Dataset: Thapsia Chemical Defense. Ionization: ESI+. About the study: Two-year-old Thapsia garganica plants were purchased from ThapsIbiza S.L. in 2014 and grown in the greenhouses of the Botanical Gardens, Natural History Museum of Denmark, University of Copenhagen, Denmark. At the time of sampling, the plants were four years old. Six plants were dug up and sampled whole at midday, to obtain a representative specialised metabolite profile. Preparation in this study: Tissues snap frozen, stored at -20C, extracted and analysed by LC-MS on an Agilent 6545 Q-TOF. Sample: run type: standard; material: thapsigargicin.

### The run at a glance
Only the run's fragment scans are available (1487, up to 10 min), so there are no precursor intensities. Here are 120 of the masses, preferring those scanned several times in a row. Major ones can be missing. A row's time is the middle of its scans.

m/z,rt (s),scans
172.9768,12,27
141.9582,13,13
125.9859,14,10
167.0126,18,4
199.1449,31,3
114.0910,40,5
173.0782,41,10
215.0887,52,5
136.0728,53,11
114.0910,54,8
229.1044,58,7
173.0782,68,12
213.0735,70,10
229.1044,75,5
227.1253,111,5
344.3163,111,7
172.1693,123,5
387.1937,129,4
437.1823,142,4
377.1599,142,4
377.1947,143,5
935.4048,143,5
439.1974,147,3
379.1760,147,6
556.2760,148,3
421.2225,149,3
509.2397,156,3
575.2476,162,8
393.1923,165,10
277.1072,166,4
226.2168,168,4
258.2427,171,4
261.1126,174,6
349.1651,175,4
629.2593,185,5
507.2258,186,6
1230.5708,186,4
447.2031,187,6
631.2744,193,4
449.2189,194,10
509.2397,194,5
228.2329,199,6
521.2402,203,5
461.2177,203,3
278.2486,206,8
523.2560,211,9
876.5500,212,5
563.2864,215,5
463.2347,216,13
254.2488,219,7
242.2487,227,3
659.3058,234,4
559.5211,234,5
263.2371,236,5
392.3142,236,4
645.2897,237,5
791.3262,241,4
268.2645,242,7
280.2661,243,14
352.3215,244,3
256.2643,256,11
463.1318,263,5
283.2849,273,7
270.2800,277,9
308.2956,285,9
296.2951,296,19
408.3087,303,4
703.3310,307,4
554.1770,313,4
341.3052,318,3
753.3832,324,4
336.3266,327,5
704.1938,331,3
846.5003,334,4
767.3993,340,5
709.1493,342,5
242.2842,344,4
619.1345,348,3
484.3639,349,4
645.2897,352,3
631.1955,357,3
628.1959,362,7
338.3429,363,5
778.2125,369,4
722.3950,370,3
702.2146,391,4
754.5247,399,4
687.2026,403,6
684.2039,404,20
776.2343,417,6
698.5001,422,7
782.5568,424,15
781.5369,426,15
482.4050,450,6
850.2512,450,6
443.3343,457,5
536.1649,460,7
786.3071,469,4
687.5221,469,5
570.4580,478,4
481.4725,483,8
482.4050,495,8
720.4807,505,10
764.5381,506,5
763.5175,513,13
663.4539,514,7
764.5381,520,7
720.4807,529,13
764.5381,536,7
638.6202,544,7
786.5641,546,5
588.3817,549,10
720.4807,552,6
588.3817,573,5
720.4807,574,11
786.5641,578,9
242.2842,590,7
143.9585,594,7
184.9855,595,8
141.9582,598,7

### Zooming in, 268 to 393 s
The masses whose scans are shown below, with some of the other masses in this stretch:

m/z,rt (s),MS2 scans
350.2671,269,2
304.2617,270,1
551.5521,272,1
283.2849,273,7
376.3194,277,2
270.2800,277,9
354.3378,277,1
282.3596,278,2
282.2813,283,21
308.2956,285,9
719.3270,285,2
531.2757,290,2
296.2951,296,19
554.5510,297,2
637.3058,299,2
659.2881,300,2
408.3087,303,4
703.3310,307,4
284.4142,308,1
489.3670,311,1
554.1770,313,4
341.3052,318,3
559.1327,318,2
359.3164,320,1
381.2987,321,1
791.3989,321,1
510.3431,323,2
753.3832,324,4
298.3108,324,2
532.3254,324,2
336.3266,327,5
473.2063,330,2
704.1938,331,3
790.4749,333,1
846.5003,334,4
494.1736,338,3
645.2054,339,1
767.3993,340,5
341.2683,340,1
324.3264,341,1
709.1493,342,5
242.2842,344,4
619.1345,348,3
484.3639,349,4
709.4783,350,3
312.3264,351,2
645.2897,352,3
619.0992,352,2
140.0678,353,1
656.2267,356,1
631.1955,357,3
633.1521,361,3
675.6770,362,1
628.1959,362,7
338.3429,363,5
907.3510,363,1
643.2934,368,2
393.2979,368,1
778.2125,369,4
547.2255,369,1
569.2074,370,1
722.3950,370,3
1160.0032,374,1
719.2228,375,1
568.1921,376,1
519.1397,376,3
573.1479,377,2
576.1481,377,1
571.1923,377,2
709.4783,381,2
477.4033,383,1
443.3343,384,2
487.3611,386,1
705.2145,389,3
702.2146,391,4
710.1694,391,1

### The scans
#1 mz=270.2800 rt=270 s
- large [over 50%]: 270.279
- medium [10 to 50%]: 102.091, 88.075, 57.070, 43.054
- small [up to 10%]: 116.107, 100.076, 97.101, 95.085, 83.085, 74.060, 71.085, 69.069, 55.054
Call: Composition C17H36NO+; not identified further. Confidence 1.00. Class: Fatty Acyls.
Assigned peaks: 43.054 = C3H7+ | 55.054 = C4H7+ | 57.070 = C4H9+ | 69.069 = C5H9+ | 71.085 = C5H11+ | 74.060 = C3H8NO+ | 83.085 = C6H11+ | 88.075 = C4H10NO+ | 95.085 = C7H11+ | 97.101 = C7H13+ | 100.076 = C5H10NO+ | 102.091 = C5H12NO+ | 116.107 = C6H14NO+ | 270.279 = precursor

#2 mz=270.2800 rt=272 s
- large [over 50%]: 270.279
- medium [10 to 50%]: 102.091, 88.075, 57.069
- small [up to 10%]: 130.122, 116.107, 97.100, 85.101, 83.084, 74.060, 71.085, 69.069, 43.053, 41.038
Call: Composition C17H36NO+; not identified further. Confidence 1.00. Class: Fatty Acyls.
Assigned peaks: 41.038 = C3H5+ | 43.053 = C3H7+ | 57.069 = C4H9+ | 69.069 = C5H9+ | 71.085 = C5H11+ | 74.060 = C3H8NO+ | 83.084 = C6H11+ | 85.101 = C6H13+ | 88.075 = C4H10NO+ | 97.100 = C7H13+ | 102.091 = C5H12NO+ | 116.107 = C6H14NO+ | 130.122 = C7H16NO+ | 270.279 = precursor

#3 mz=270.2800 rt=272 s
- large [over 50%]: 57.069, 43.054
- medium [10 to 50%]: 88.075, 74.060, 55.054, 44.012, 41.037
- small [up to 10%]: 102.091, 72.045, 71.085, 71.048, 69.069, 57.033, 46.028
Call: Composition C17H36NO+; not identified further. Confidence 1.00.
Assigned peaks: 41.037 = C3H5+ | 43.054 = C3H7+ | 44.012 = CH2NO+ | 55.054 = C4H7+ | 57.033 = C3H5O+ | 57.069 = C4H9+ | 69.069 = C5H9+ | 71.048 = C4H7O+ | 74.060 = C3H8NO+ | 88.075 = C4H10NO+ | 102.091 = C5H12NO+

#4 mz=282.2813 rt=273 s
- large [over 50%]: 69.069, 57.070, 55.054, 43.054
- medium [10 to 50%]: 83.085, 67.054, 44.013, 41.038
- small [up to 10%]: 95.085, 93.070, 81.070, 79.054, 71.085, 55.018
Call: Composition C18H36NO+; not identified further. Possibly formed in the source. Confidence 1.00.
Assigned peaks: 41.038 = C3H5+ | 43.054 = C3H7+ | 44.013 = CH2NO+ | 55.018 = C3H3O+ | 55.054 = C4H7+ | 57.070 = C4H9+ | 67.054 = C5H7+ | 69.069 = C5H9+ | 71.085 = C5H11+ | 79.054 = C6H7+ | 81.070 = C6H9+ | 83.085 = C6H11+ | 93.070 = C7H9+ | 95.085 = C7H11+

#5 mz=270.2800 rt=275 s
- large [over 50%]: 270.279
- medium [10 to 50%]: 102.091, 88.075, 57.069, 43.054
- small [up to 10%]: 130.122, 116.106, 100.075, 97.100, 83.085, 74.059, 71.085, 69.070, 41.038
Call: Composition C17H36NO+; not identified further. Confidence 1.00. Class: Fatty Acyls.
Assigned peaks: 41.038 = C3H5+ | 43.054 = C3H7+ | 57.069 = C4H9+ | 69.070 = C5H9+ | 71.085 = C5H11+ | 74.059 = C3H8NO+ | 83.085 = C6H11+ | 88.075 = C4H10NO+ | 97.100 = C7H13+ | 100.075 = C5H10NO+ | 102.091 = C5H12NO+ | 116.106 = C6H14NO+ | 130.122 = C7H16NO+ | 270.279 = precursor

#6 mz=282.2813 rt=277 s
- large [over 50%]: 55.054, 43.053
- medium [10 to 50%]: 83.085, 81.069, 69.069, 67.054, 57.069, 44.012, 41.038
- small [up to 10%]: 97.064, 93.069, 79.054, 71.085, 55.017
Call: Composition C18H36NO+; not identified further. Possibly formed in the source. Confidence 1.00.
Assigned peaks: 41.038 = C3H5+ | 43.053 = C3H7+ | 44.012 = CH2NO+ | 55.017 = C3H3O+ | 55.054 = C4H7+ | 57.069 = C4H9+ | 67.054 = C5H7+ | 69.069 = C5H9+ | 71.085 = C5H11+ | 79.054 = C6H7+ | 81.069 = C6H9+ | 83.085 = C6H11+ | 93.069 = C7H9+ | 97.064 = C6H9O+

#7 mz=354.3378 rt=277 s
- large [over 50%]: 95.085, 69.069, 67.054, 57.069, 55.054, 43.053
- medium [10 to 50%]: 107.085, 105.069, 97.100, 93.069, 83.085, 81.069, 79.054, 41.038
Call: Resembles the [M+H]+ spectrum of SPB 18:1;O2 (m/z 300.2897); the precursor differs by +C4H6. (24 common, 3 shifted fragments) Ion C22H44NO2+, neutral C22H43NO2. The scaffold is a hypothesis.
Assigned peaks: 41.038 = C3H5+ | 43.053 = C3H7+ | 55.054 = C4H7+ | 57.069 = C4H9+ | 67.054 = C5H7+ | 69.069 = C5H9+ | 79.054 = C6H7+ | 81.069 = C6H9+ | 83.085 = C6H11+ | 93.069 = C7H9+ | 95.085 = C7H11+ | 97.100 = C7H13+ | 105.069 = C8H9+ | 107.085 = C8H11+

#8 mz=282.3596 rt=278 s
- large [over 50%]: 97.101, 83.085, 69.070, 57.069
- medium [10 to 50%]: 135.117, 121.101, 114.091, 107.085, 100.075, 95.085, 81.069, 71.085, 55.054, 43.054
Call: By mass alone: 81.069 C6H9+, 71.085 C5H11+, 69.070 C5H9+, 57.069 C4H9+, 55.054 C4H7+, 43.054 C3H7+.

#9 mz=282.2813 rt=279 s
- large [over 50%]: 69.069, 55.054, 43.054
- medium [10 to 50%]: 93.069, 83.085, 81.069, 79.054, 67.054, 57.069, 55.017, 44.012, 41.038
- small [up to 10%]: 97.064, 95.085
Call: Composition C18H36NO+; not identified further. Confidence 1.00.
Assigned peaks: 41.038 = C3H5+ | 43.054 = C3H7+ | 44.012 = CH2NO+ | 55.017 = C3H3O+ | 55.054 = C4H7+ | 57.069 = C4H9+ | 67.054 = C5H7+ | 69.069 = C5H9+ | 79.054 = C6H7+ | 81.069 = C6H9+ | 83.085 = C6H11+ | 93.069 = C7H9+ | 95.085 = C7H11+ | 97.064 = C6H9O+

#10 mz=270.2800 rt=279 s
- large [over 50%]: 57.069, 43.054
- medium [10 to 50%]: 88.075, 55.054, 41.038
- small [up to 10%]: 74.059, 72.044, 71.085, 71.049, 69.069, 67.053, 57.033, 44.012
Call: Ion C17H36NO+, likely [M+H]+ of C17H35NO; structure open. Confidence 0.99.
Assigned peaks: 41.038 = C3H5+ | 43.054 = C3H7+ | 44.012 = CH2NO+ | 55.054 = C4H7+ | 57.033 = C3H5O+ | 57.069 = C4H9+ | 69.069 = C5H9+ | 71.049 = C4H7O+ | 71.085 = C5H11+ | 72.044 = C3H6NO+ | 74.059 = C3H8NO+ | 88.075 = C4H10NO+

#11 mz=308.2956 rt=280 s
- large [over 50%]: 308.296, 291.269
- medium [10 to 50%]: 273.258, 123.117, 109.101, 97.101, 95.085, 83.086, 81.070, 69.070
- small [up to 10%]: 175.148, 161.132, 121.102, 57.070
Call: Composition C20H38NO+; not identified further. Confidence 0.99.
Assigned peaks: 57.070 = C4H9+ | 69.070 = C5H9+ | 81.070 = C6H9+ | 83.086 = C6H11+ | 95.085 = C7H11+ | 97.101 = C7H13+ | 109.101 = C8H13+ | 121.102 = C9H13+ | 123.117 = C9H15+ | 161.132 = C12H17+ | 273.258 = C20H33+ (loss of H2O + NH3) | 291.269 = C20H35O+ (loss of NH3) | 308.296 = precursor

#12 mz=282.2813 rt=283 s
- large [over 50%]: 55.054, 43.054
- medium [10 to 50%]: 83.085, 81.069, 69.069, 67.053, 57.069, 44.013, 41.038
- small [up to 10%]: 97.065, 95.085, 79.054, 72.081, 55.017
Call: Ion C18H36NO+, likely [M+H]+ of C18H35NO; structure open. Confidence 0.96.
Assigned peaks: 41.038 = C3H5+ | 43.054 = C3H7+ | 44.013 = CH2NO+ | 55.017 = C3H3O+ | 55.054 = C4H7+ | 57.069 = C4H9+ | 67.053 = C5H7+ | 69.069 = C5H9+ | 72.081 = C4H10N+ | 79.054 = C6H7+ | 81.069 = C6H9+ | 83.085 = C6H11+ | 95.085 = C7H11+ | 97.065 = C6H9O+

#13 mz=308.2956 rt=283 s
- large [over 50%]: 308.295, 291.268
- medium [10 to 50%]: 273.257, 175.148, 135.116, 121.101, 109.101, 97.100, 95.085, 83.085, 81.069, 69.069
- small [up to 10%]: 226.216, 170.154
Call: Composition C20H38NO+; not identified further. Confidence 0.99.
Assigned peaks: 69.069 = C5H9+ | 81.069 = C6H9+ | 83.085 = C6H11+ | 95.085 = C7H11+ | 97.100 = C7H13+ | 109.101 = C8H13+ | 121.101 = C9H13+ | 135.116 = C10H15+ | 170.154 = C10H20NO+ | 226.216 = C14H28NO+ (loss of C6H10) | 273.257 = C20H33+ (loss of H2O + NH3) | 291.268 = C20H35O+ (loss of NH3) | 308.295 = precursor

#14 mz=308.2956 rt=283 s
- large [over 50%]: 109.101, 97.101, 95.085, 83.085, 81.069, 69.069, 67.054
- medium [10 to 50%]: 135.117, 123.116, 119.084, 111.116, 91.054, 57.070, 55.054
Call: Composition C20H38NO+; not identified further. Confidence 1.00.
Assigned peaks: 55.054 = C4H7+ | 57.070 = C4H9+ | 67.054 = C5H7+ | 69.069 = C5H9+ | 81.069 = C6H9+ | 83.085 = C6H11+ | 91.054 = C7H7+ | 95.085 = C7H11+ | 97.101 = C7H13+ | 109.101 = C8H13+ | 111.116 = C8H15+ | 119.084 = C9H11+ | 123.116 = C9H15+ | 135.117 = C10H15+

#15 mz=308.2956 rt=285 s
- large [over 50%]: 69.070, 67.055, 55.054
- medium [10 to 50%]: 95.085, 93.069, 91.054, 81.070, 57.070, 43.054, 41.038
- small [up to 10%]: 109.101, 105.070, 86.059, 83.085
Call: Composition C20H38NO+; not identified further. Confidence 0.98.
Assigned peaks: 41.038 = C3H5+ | 43.054 = C3H7+ | 55.054 = C4H7+ | 57.070 = C4H9+ | 67.055 = C5H7+ | 69.070 = C5H9+ | 81.070 = C6H9+ | 83.085 = C6H11+ | 86.059 = C4H8NO+ | 91.054 = C7H7+ | 93.069 = C7H9+ | 95.085 = C7H11+ | 105.070 = C8H9+ | 109.101 = C8H13+

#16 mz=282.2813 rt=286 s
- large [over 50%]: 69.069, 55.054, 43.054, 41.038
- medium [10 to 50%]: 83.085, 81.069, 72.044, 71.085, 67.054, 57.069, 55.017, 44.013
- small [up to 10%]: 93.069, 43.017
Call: Ion C18H36NO+, likely [M+H]+ of C18H35NO; structure open. Confidence 0.96.
Assigned peaks: 41.038 = C3H5+ | 43.017 = C2H3O+ | 43.054 = C3H7+ | 44.013 = CH2NO+ | 55.017 = C3H3O+ | 55.054 = C4H7+ | 57.069 = C4H9+ | 67.054 = C5H7+ | 69.069 = C5H9+ | 71.085 = C5H11+ | 72.044 = C3H6NO+ | 81.069 = C6H9+ | 83.085 = C6H11+ | 93.069 = C7H9+

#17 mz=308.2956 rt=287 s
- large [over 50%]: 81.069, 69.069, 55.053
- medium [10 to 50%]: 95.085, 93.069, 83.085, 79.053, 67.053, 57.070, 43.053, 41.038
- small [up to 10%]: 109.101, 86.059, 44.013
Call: Composition C20H38NO+; not identified further. Confidence 0.98.
Assigned peaks: 41.038 = C3H5+ | 43.053 = C3H7+ | 44.013 = CH2NO+ | 55.053 = C4H7+ | 57.070 = C4H9+ | 67.053 = C5H7+ | 69.069 = C5H9+ | 79.053 = C6H7+ | 81.069 = C6H9+ | 83.085 = C6H11+ | 86.059 = C4H8NO+ | 93.069 = C7H9+ | 95.085 = C7H11+ | 109.101 = C8H13+

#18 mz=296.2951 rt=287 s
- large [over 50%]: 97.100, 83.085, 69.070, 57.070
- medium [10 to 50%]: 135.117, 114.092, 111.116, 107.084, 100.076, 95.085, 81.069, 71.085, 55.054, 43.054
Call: Composition C19H38NO+; not identified further. Confidence 1.00.
Assigned peaks: 43.054 = C3H7+ | 55.054 = C4H7+ | 57.070 = C4H9+ | 69.070 = C5H9+ | 71.085 = C5H11+ | 81.069 = C6H9+ | 83.085 = C6H11+ | 95.085 = C7H11+ | 97.100 = C7H13+ | 100.076 = C5H10NO+ | 107.084 = C8H11+ | 111.116 = C8H15+ | 114.092 = C6H12NO+ | 135.117 = C10H15+

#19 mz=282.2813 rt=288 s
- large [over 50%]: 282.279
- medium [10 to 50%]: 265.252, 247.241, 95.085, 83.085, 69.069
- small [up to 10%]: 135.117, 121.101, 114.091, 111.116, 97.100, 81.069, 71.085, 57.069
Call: Level 3: C18H35NO | [M+H]+ | FA 18:1 amide or isomer. The chain is known only by its carbons and double bonds. Belongs to fatty acid amide.
Assigned peaks: 57.069 = C4H9+ | 69.069 = C5H9+ | 71.085 = C5H11+ | 81.069 = C6H9+ | 83.085 = C6H11+ | 95.085 = C7H11+ | 97.100 = C7H13+ | 111.116 = C8H15+ | 114.091 = C6H12NO+ | 121.101 = C9H13+ | 135.117 = C10H15+ | 247.241 = C18H31+ (loss of H2O + NH3) | 265.252 = C18H33O+ (loss of NH3) | 282.279 = precursor

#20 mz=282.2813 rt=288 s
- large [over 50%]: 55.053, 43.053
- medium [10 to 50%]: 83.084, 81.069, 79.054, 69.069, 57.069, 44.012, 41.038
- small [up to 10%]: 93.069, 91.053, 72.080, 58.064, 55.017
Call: Ion C18H36NO+, likely [M+H]+ of C18H35NO; structure open. Confidence 0.96.
Assigned peaks: 41.038 = C3H5+ | 43.053 = C3H7+ | 44.012 = CH2NO+ | 55.017 = C3H3O+ | 55.053 = C4H7+ | 57.069 = C4H9+ | 58.064 = C3H8N+ | 69.069 = C5H9+ | 72.080 = C4H10N+ | 79.054 = C6H7+ | 81.069 = C6H9+ | 91.053 = C7H7+ | 93.069 = C7H9+

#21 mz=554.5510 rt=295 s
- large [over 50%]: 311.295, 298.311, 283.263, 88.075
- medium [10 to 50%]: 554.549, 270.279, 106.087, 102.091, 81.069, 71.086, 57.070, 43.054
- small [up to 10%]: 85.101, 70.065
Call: Composition C35H72NO3+; not identified further. Confidence 0.99.
Assigned peaks: 43.054 = C3H7+ | 57.070 = C4H9+ | 71.086 = C5H11+ | 81.069 = C6H9+ | 85.101 = C6H13+ | 270.279 = C17H36NO+ | 283.263 = C18H35O2+ | 298.311 = C19H40NO+ | 311.295 = C20H39O2+ | 554.549 = precursor

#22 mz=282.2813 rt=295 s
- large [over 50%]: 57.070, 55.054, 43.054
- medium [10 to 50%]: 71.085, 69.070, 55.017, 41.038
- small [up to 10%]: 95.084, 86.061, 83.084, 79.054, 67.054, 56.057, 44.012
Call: Composition C18H36NO+; not identified further. Confidence 1.00.
Assigned peaks: 41.038 = C3H5+ | 43.054 = C3H7+ | 44.012 = CH2NO+ | 55.017 = C3H3O+ | 55.054 = C4H7+ | 57.070 = C4H9+ | 67.054 = C5H7+ | 69.070 = C5H9+ | 71.085 = C5H11+ | 79.054 = C6H7+ | 83.084 = C6H11+ | 95.084 = C7H11+

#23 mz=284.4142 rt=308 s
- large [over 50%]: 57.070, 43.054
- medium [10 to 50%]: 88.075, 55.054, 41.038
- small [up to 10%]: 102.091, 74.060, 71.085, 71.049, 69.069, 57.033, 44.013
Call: By mass alone: 74.060 C3H8NO+, 69.069 C5H9+, 57.070 C4H9+, 55.054 C4H7+, 43.054 C3H7+, 41.038 C3H5+.

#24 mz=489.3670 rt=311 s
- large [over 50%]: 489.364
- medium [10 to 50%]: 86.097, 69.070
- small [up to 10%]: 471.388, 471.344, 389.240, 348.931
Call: By mass alone: 86.097 C5H12N+, 69.070 C5H9+. Possible markers: 86.097 (leucine or isoleucine immonium). Ranked ion formulas (unconfirmed): C29H49N2O4+ 0.25.

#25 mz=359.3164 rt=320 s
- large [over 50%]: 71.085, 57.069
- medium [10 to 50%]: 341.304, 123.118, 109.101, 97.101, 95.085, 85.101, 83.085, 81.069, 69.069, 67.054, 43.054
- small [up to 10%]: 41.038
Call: Ion formula probably C21H43O4+. A better scan would help confirm this. Confidence 0.82.
Assigned peaks: 41.038 = C3H5+ | 43.054 = C3H7+ | 57.069 = C4H9+ | 67.054 = C5H7+ | 69.069 = C5H9+ | 71.085 = C5H11+ | 81.069 = C6H9+ | 83.085 = C6H11+ | 85.101 = C6H13+ | 95.085 = C7H11+ | 97.101 = C7H13+ | 109.101 = C8H13+ | 123.118 = C9H15+ | 341.304 = C21H41O3+ (loss of H2O)

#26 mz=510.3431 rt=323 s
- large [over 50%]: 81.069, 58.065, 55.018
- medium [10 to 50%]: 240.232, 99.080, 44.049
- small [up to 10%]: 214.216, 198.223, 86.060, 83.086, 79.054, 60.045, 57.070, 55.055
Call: Ranked ion formulas (unconfirmed): C28H48NO7+ 0.56. If C28H48NO7+: assigned ions: 240.232 C15H30NO+, 214.216 C13H28NO+, 99.080 C6H11O+, 86.060 C4H8NO+, 83.086 C6H11+, 81.069 C6H9+, 79.054 C6H7+, 60.045 C2H6NO+, 58.065 C3H8N+, 57.070 C4H9+, 55.055 C4H7+, 55.018 C3H3O+, 44.049 C2H6N+.

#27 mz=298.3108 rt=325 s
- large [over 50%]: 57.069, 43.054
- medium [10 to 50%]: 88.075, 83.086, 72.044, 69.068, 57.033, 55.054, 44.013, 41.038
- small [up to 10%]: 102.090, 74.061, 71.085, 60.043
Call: Ion C19H40NO+, likely [M+H]+ of C19H39NO; structure open. Confidence 0.98.
Assigned peaks: 41.038 = C3H5+ | 43.054 = C3H7+ | 44.013 = CH2NO+ | 55.054 = C4H7+ | 57.033 = C3H5O+ | 57.069 = C4H9+ | 60.043 = C2H6NO+ | 71.085 = C5H11+ | 72.044 = C3H6NO+ | 74.061 = C3H8NO+ | 83.086 = C6H11+ | 88.075 = C4H10NO+ | 102.090 = C5H12NO+

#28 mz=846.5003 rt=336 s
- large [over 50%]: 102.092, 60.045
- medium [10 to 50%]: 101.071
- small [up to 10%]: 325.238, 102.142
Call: By mass alone: 102.092 C5H12NO+, 101.071 C4H9N2O+, 60.045 C2H6NO+.

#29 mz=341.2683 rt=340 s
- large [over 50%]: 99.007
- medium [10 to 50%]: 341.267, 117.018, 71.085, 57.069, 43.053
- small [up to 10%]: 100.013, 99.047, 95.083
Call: Likely Bis(2-ethylhexyl), CCCCC(CC)COC(=O)C=CC(=O)OCC(CC)CCCC (C20H36O4, [M+H]+). Confidence 0.78. Class: Fatty Acyls.
Ranked candidates for C20H36O4 [M+H]+: Bis(2-ethylhexyl), CCCCC(CC)COC(=O)C=CC(=O)OCC(CC)CCCC 0.78 | something else 0.22
Assigned peaks: 43.053 = C3H7+ | 57.069 = C4H9+ (*CCCC) | 71.085 = C5H11+ | 99.007 = C4H3O3+ | 117.018 = C4H5O4+ | 341.267 = precursor

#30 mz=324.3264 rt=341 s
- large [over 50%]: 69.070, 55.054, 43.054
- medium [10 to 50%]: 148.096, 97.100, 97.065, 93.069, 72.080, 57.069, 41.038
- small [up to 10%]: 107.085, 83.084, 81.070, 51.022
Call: Ion formula probably C21H42NO+. Confidence 0.65.
Assigned peaks: 41.038 = C3H5+ | 43.054 = C3H7+ | 51.022 = C4H3+ | 55.054 = C4H7+ | 57.069 = C4H9+ | 69.070 = C5H9+ | 72.080 = C4H10N+ | 81.070 = C6H9+ | 93.069 = C7H9+ | 97.065 = C6H9O+ | 97.100 = C7H13+ | 107.085 = C8H11+

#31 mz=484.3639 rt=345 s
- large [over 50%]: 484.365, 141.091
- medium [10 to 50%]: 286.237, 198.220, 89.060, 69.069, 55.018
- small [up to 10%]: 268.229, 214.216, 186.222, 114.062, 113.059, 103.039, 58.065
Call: Composition C27H50NO6+; not identified further. Confidence 0.96.
Assigned peaks: 55.018 = C3H3O+ | 58.065 = C3H8N+ | 69.069 = C5H9+ | 103.039 = C4H7O3+ | 113.059 = C6H9O2+ | 141.091 = C8H13O2+ | 186.222 = C12H28N+ | 198.220 = C13H28N+ | 214.216 = C13H28NO+ | 286.237 = C16H32NO3+ | 484.365 = precursor

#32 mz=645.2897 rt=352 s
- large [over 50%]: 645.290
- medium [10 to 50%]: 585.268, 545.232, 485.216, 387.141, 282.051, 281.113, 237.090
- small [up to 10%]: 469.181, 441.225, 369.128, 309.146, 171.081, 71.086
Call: [M+Na]+ of C32H46O12; a weak lead is thapsigargicin, CC=C(C)C(=O)OC1C(C)=C2C(C1OC(=O)CCCCC)C(C)(OC(C)=O)CC(OC(=O)CCC)C1(O)C2OC(=O)C1(C)O or something close to it. Confidence 0.51. Class: Carboxylic acids and derivatives.
Ranked candidates for C32H46O12 [M+Na]+: thapsigargicin, CC=C(C)C(=O)OC1C(C)=C2C(C1OC(=O)CCCCC)C(C)(OC(C)=O)CC(OC(=O)CCC)C1(O)C2OC(=O)C1(C)O 0.43 | CC=C(C)C(=O)OC1C(C)=C2C(C1OC(=O)CCCCCCC)C(C)(OC(C)=O)CC(OC(C)=O)C1(O)C2OC(=O)C1(C)O 0.08 | CC=C(C)C(=O)OC1C(C)=C2C(C1OC(=O)CCCC)C(C)(OC(C)=O)CC(OC(=O)C(C)CC)C1(O)C2OC(=O)C1(C)O 0.05 | something else 0.44
Assigned peaks: 71.086 = C5H11+ | 171.081 = C12H11O+ | 237.090 = C16H13O2+ | 281.113 = C16H18NaO3+ | 369.128 = C19H22NaO6+ | 469.181 = C24H30NaO8+ | 545.232 = C27H38NaO10+ | 645.290 = precursor

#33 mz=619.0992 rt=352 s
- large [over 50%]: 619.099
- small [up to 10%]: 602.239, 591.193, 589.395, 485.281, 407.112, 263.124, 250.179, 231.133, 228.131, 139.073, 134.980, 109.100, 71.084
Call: By mass alone: 109.100 C8H13+, 71.084 C5H11+.

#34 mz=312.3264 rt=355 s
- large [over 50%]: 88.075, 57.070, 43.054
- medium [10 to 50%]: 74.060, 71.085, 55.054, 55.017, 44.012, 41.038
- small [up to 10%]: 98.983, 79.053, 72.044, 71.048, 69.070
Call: Ion C20H42NO+, likely [M+H]+ of C20H41NO; structure open. Confidence 0.98. Class: Fatty Acyls.
Assigned peaks: 41.038 = C3H5+ | 43.054 = C3H7+ | 55.017 = C3H3O+ | 55.054 = C4H7+ | 57.070 = C4H9+ | 69.070 = C5H9+ | 71.048 = C4H7O+ | 71.085 = C5H11+ | 72.044 = C3H6NO+ | 74.060 = C3H8NO+ | 79.053 = C6H7+ | 88.075 = C4H10NO+

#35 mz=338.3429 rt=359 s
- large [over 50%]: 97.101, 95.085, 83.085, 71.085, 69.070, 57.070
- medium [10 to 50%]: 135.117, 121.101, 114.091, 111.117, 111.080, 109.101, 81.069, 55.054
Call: Composition C22H44NO+; not identified further. Confidence 1.00. Class: Fatty Acyls.
Assigned peaks: 55.054 = C4H7+ | 57.070 = C4H9+ | 69.070 = C5H9+ | 71.085 = C5H11+ | 81.069 = C6H9+ | 83.085 = C6H11+ | 95.085 = C7H11+ | 97.101 = C7H13+ | 109.101 = C8H13+ | 111.080 = C7H11O+ | 111.117 = C8H15+ | 114.091 = C6H12NO+ | 121.101 = C9H13+ | 135.117 = C10H15+

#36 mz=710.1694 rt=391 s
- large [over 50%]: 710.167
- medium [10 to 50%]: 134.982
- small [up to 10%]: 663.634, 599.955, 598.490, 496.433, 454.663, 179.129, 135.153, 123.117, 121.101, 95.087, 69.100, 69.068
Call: By mass alone: 123.117 C9H15+, 121.101 C9H13+.

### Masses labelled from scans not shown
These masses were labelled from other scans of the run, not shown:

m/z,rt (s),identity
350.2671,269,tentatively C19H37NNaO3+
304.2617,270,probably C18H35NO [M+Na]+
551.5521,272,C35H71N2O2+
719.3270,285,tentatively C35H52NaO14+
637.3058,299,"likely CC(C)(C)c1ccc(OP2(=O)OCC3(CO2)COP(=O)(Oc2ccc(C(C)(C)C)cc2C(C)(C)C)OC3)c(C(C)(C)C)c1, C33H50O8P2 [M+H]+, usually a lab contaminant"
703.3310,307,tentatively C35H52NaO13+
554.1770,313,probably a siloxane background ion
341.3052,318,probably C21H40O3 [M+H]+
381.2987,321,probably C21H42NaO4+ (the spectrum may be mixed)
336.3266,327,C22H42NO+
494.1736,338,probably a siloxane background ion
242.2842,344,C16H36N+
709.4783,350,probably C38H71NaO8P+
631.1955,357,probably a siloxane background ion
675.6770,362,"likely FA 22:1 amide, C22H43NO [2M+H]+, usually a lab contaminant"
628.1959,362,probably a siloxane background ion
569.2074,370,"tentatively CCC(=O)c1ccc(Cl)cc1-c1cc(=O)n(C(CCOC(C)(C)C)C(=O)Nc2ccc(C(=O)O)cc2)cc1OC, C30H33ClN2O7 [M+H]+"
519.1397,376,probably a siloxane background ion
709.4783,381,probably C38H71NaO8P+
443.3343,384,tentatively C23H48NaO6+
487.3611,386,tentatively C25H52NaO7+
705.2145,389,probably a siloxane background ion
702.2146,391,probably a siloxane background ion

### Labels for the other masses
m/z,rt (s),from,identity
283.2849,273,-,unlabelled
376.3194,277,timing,probably [M+Na]+ of the molecule that gives 354.3378 (C22H43NO2)
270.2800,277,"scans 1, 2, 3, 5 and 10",probably C17H35NO [M+H]+
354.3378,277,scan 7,probably C22H43NO2 [M+H]+
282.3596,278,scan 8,unlabelled
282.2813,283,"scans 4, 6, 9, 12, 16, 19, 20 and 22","tentatively FA 18:1 amide or an isomer, C18H35NO [M+H]+, usually a lab contaminant"
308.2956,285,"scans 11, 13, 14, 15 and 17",C20H38NO+
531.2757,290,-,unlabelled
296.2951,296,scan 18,C19H38NO+
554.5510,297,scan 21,C35H72NO3+
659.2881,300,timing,"probably [M+Na]+ of the molecule that gives 637.3058 (C33H50O8P2), usually a lab contaminant"
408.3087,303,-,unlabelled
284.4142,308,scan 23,unlabelled
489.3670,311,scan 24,unlabelled
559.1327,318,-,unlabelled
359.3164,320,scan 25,tentatively C21H43O4+
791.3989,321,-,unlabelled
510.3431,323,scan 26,unlabelled
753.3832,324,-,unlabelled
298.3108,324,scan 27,probably C19H39NO [M+H]+
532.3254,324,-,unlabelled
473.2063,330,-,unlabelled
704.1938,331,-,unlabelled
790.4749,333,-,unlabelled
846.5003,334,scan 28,unlabelled
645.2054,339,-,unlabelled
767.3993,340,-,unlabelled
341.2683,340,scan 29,"likely Bis(2-ethylhexyl), C20H36O4 [M+H]+, usually a lab contaminant"
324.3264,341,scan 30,tentatively C21H42NO+
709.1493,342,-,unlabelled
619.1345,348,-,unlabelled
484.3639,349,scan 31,C27H50NO6+
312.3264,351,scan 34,probably C20H41NO [M+H]+
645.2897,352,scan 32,"tentatively thapsigargicin or an isomer, C32H46O12 [M+Na]+"
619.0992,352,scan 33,unlabelled
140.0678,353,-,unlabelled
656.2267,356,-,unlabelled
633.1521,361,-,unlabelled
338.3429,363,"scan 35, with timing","probably [M+H]+ of the molecule that gives 675.6770 (likely FA 22:1 amide), usually a lab contaminant"
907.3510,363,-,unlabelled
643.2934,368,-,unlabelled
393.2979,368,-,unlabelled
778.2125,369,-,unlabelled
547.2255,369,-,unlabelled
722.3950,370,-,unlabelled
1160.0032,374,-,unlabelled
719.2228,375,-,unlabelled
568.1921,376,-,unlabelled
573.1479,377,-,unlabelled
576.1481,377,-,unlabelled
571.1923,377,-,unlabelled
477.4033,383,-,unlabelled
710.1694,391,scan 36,unlabelled

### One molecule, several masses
- At 277 s, 2 masses probably come from one molecule, C22H43NO2: 354.3378 [M+H]+ and 376.3194 [M+Na]+.
- At 299 s, 2 masses probably come from one molecule, likely CC(C)(C)c1ccc(OP2(=O)OCC3(CO2)COP(=O)(Oc2ccc(C(C)(C)C)cc2C(C)(C)C)OC3)c(C(C)(C)C)c1 (C33H50O8P2), usually a lab contaminant: 637.3058 [M+H]+ and 659.2881 [M+Na]+.
- At 362 s, 2 masses probably come from one molecule, likely FA 22:1 amide (C22H43NO), usually a lab contaminant: 675.6770 [2M+H]+ and 338.3429 [M+H]+.